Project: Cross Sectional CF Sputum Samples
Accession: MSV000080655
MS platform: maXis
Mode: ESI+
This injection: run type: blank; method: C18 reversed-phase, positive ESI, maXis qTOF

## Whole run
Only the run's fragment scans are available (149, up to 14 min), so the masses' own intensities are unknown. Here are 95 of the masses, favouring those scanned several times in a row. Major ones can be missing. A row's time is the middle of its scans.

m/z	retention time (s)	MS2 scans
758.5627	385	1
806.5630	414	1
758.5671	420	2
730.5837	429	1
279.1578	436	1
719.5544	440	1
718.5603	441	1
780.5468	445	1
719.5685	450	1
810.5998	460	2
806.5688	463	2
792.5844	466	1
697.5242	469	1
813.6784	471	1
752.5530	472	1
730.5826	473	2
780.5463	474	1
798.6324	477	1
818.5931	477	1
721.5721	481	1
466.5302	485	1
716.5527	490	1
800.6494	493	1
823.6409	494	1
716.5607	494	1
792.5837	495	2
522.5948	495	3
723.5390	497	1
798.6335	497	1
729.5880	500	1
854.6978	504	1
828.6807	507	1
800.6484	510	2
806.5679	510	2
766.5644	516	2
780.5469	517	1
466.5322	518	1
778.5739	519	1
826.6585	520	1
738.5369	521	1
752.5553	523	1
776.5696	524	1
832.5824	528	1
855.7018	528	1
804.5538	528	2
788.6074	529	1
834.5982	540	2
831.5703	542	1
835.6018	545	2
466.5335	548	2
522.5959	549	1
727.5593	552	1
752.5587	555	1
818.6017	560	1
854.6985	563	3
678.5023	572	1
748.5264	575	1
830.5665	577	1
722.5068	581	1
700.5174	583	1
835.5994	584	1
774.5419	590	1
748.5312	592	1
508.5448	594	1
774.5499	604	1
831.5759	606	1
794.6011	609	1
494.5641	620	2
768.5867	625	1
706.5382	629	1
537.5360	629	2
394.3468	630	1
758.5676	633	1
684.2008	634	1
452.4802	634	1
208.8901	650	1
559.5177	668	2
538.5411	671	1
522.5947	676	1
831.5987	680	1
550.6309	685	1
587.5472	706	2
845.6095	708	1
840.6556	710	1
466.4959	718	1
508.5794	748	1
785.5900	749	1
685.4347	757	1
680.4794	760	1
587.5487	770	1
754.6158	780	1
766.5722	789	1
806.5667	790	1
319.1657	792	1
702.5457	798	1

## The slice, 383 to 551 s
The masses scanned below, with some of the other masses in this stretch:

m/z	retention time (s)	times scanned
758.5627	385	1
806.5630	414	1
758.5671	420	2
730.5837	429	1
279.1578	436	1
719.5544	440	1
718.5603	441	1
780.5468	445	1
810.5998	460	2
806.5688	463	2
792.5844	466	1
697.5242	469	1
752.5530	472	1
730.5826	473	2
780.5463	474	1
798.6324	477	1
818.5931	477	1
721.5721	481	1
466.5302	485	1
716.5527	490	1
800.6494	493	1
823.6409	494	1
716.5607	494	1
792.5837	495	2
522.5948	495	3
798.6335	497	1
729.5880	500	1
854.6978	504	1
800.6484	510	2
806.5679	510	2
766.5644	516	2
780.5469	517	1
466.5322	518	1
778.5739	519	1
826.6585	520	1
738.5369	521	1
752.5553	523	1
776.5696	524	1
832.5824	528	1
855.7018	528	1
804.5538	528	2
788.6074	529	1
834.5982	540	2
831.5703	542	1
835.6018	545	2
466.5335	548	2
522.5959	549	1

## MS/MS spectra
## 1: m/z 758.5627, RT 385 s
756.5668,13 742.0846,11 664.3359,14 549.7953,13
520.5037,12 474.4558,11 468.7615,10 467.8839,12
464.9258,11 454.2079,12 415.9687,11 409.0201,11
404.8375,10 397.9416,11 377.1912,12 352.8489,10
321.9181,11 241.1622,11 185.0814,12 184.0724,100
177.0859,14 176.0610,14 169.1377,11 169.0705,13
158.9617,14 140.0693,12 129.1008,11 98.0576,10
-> Best ion formula, uncertain: C42H81NO8P+. This scan alone may not settle the call.

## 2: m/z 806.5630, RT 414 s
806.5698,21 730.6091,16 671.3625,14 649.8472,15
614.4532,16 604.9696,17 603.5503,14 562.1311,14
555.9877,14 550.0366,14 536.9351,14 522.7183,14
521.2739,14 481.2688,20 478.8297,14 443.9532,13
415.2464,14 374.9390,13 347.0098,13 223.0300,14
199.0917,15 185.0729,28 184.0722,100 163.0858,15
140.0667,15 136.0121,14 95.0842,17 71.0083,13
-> Best ion formula, uncertain: C44H82NNaO8P+. This ion alone may not settle the call.

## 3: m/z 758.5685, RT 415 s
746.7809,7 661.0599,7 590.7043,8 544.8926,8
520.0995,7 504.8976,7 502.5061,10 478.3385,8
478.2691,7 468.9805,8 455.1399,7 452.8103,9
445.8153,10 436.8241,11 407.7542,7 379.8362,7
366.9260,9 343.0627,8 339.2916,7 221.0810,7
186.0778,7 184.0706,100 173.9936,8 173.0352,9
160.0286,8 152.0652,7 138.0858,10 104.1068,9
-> The ion is C42H81NO8P+.

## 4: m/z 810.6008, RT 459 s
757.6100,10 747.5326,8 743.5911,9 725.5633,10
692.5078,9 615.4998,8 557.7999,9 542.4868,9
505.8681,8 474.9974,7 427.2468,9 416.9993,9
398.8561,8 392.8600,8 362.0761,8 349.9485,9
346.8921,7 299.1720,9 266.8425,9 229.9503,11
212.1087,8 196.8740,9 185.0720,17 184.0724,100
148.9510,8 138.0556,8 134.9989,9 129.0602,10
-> PC 38:4, C46H84NO8P, [M+H]+; phosphatidylcholine by its class-specific fragments.

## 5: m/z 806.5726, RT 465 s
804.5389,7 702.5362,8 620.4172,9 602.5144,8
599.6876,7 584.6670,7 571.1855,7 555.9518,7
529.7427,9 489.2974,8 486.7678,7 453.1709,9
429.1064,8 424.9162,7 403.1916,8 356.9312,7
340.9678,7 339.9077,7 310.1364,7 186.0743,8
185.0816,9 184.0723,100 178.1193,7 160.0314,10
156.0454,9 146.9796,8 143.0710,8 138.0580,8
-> A weak lead: PC 38:6, C46H80NO8P, [M+H]+. This scan alone may not settle the call.

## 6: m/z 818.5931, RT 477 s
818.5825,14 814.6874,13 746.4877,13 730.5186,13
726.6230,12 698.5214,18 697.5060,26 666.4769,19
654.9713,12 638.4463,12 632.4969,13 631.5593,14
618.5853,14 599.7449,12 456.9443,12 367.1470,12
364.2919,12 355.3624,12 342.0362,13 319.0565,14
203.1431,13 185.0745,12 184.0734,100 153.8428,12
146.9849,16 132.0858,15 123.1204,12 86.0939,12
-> Best ion formula, uncertain: C44H85NO10P+. This scan alone may not settle the call.

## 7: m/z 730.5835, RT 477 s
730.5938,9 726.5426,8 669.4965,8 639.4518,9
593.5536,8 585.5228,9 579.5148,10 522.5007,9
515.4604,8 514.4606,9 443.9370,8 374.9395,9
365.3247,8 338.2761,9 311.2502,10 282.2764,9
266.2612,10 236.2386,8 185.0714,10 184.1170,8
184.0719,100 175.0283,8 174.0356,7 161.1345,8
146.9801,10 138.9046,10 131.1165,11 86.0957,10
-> Best ion formula, uncertain: C40H81N3O6P+.

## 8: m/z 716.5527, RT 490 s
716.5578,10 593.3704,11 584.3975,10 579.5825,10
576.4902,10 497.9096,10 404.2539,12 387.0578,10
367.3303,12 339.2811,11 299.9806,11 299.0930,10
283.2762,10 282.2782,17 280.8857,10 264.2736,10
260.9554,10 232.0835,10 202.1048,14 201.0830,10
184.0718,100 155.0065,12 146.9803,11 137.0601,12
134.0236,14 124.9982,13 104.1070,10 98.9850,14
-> Best ion formula, uncertain: C40H79NO7P+. This scan alone may not settle the call.

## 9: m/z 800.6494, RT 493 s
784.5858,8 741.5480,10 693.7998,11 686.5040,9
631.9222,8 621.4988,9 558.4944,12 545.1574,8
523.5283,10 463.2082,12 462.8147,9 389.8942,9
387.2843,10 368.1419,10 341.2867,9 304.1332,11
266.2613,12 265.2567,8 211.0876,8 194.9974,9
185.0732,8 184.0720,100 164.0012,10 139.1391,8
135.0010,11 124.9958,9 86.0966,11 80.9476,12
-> ether phosphatidylcholine; PC O-38:2; C46H90NO7P; [M+H]+.

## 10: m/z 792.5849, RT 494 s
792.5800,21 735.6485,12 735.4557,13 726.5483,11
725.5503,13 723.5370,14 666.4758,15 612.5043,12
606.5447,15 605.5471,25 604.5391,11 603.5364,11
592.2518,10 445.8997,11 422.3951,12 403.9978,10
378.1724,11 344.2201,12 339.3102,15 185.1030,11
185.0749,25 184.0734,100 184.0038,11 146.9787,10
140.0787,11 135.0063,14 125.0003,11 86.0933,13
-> A weak lead: PC O-38:6, C46H82NO7P, [M+H]+. This scan alone may not settle the call.

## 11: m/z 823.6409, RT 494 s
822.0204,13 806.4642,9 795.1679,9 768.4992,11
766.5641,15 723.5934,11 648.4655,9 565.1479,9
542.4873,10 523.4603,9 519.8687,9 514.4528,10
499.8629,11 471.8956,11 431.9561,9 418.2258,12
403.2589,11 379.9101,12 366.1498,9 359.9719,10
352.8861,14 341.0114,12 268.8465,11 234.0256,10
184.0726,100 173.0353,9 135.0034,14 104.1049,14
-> Best ion formula, uncertain: C48H89NO7P+. The selected precursor is its M+1 isotope peak.

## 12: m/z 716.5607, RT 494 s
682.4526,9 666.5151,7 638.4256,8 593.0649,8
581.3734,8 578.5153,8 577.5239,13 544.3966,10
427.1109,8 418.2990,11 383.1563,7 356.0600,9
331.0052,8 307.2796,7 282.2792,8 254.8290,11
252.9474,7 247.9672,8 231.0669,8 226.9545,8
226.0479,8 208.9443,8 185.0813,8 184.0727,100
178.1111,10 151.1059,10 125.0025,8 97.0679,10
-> [M+H]+ of PC O-32:2, C40H78NO7P (rule-based lipid annotation).

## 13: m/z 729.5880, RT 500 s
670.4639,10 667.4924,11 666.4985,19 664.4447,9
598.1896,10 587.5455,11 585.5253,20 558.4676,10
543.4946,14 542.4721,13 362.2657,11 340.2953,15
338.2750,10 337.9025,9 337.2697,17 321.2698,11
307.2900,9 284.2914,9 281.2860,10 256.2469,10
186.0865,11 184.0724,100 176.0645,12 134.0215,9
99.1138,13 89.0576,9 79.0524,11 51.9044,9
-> Fragments are those of a sphingomyelin. Mass fits SM 36:2;O2, C41H81N2O6P, as [M+H]+.

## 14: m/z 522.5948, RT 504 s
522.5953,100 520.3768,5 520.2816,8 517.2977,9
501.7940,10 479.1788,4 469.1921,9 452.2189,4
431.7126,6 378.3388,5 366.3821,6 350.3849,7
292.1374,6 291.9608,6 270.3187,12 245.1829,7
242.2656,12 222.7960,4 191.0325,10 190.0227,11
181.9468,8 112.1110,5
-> Best ion formula, uncertain: C36H76N+. This scan alone may not settle the call.

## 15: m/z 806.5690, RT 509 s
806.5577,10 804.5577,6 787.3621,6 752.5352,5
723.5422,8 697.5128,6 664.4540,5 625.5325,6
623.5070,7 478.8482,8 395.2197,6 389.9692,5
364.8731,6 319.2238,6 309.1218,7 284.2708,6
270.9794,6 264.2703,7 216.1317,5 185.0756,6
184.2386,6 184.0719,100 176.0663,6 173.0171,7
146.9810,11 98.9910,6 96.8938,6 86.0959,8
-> Best ion formula, uncertain: C46H81NO8P+.

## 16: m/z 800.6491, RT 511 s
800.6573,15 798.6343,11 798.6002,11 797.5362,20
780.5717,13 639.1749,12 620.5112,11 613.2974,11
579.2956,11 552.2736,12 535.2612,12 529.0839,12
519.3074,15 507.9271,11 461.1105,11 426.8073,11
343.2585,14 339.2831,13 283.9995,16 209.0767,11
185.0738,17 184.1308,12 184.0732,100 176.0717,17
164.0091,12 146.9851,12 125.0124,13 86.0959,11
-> A weak lead: PC O-38:2, C46H90NO7P, [M+H]+.

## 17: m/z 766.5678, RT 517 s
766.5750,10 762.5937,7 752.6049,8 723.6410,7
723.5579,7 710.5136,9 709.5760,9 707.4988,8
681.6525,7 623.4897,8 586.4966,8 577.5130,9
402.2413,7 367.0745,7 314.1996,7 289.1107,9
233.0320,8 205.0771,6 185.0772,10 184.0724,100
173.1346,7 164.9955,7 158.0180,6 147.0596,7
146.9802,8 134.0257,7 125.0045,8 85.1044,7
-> Best ion formula, uncertain: C44H81NO7P+. This scan alone may not settle the call.

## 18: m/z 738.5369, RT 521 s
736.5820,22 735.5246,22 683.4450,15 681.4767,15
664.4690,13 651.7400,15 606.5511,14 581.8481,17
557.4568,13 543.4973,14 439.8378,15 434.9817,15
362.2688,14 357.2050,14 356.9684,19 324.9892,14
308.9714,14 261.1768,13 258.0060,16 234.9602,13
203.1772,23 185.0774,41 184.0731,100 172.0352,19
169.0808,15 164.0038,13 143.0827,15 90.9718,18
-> Best ion formula, uncertain: C40H78NNaO7P+. This ion alone may not settle the call.

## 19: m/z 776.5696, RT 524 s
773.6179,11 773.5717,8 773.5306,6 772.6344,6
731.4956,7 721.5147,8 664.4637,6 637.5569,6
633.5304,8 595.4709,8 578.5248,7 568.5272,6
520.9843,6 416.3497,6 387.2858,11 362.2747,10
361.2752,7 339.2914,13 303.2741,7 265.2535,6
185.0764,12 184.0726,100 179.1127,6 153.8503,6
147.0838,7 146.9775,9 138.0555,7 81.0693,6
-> Not annotated.

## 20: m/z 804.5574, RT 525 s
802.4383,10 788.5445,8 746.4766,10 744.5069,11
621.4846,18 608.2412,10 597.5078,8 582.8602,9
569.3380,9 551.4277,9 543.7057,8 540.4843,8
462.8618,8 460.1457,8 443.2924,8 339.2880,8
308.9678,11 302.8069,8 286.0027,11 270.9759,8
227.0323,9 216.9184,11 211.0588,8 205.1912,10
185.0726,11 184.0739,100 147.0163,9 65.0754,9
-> Fragments are those of a phosphatidylcholine. Mass fits PC 38:7, C46H78NO8P, as [M+H]+.

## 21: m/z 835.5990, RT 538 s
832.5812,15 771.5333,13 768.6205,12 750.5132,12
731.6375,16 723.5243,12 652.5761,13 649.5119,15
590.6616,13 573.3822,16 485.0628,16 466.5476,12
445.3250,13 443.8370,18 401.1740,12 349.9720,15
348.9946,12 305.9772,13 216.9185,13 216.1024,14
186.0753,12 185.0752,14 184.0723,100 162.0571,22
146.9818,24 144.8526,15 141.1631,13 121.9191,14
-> Best ion formula, uncertain: C48H85NO8P+. The selected precursor is its M+1 isotope peak.

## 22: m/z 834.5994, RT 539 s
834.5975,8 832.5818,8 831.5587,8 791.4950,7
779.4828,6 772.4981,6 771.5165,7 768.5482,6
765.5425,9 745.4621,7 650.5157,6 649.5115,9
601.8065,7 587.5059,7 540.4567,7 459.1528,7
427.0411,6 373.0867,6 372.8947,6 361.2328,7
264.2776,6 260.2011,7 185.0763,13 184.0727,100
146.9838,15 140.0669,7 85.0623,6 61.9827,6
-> Likely the lipid PC 40:6 (C48H84NO8P, [M+H]+).

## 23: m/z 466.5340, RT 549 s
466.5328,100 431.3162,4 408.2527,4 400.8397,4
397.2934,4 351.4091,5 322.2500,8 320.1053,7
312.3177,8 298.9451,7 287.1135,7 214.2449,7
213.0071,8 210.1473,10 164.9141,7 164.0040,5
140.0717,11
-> Best ion formula, uncertain: C32H68N+. This scan alone may not settle the call.

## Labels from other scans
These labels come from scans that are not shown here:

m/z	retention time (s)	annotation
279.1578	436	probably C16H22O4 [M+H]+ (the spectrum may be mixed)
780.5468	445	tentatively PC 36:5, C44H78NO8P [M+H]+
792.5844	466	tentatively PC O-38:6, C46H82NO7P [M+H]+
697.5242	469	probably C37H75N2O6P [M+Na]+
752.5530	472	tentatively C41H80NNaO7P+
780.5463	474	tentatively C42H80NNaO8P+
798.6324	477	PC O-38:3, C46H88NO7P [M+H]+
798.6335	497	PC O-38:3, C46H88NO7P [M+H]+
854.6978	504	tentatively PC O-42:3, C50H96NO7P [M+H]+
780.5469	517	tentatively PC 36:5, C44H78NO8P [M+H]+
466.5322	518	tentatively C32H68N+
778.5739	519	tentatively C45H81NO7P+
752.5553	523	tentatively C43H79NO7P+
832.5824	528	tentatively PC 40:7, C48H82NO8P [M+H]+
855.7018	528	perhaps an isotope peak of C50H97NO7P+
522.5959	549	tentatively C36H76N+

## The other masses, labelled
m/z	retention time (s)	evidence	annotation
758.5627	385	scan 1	tentatively C42H81NO8P+
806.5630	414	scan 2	tentatively C44H82NNaO8P+
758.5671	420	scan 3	probably C42H81NO8P+
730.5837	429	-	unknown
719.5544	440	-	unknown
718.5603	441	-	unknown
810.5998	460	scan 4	PC 38:4, C46H84NO8P [M+H]+
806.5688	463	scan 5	tentatively PC 38:6, C46H80NO8P [M+H]+
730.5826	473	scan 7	tentatively C40H81N3O6P+
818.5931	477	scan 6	tentatively C44H85NO10P+
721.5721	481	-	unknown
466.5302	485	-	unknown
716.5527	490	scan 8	tentatively C40H79NO7P+
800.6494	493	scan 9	PC O-38:2, C46H90NO7P [M+H]+
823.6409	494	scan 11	perhaps an isotope peak of C48H89NO7P+
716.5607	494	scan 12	PC O-32:2, C40H78NO7P [M+H]+
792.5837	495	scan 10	tentatively PC O-38:6, C46H82NO7P [M+H]+
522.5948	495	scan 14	tentatively C36H76N+
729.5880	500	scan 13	SM 36:2;O2, C41H81N2O6P [M+H]+
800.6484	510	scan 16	tentatively PC O-38:2, C46H90NO7P [M+H]+
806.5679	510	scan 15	tentatively C46H81NO8P+
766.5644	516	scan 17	tentatively C44H81NO7P+
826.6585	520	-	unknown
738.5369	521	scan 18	tentatively C40H78NNaO7P+
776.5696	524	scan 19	unknown
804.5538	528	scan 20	PC 38:7, C46H78NO8P [M+H]+
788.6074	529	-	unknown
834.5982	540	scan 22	likely PC 40:6, C48H84NO8P [M+H]+
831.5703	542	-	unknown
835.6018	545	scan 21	perhaps an isotope peak of C48H85NO8P+
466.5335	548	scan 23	tentatively C32H68N+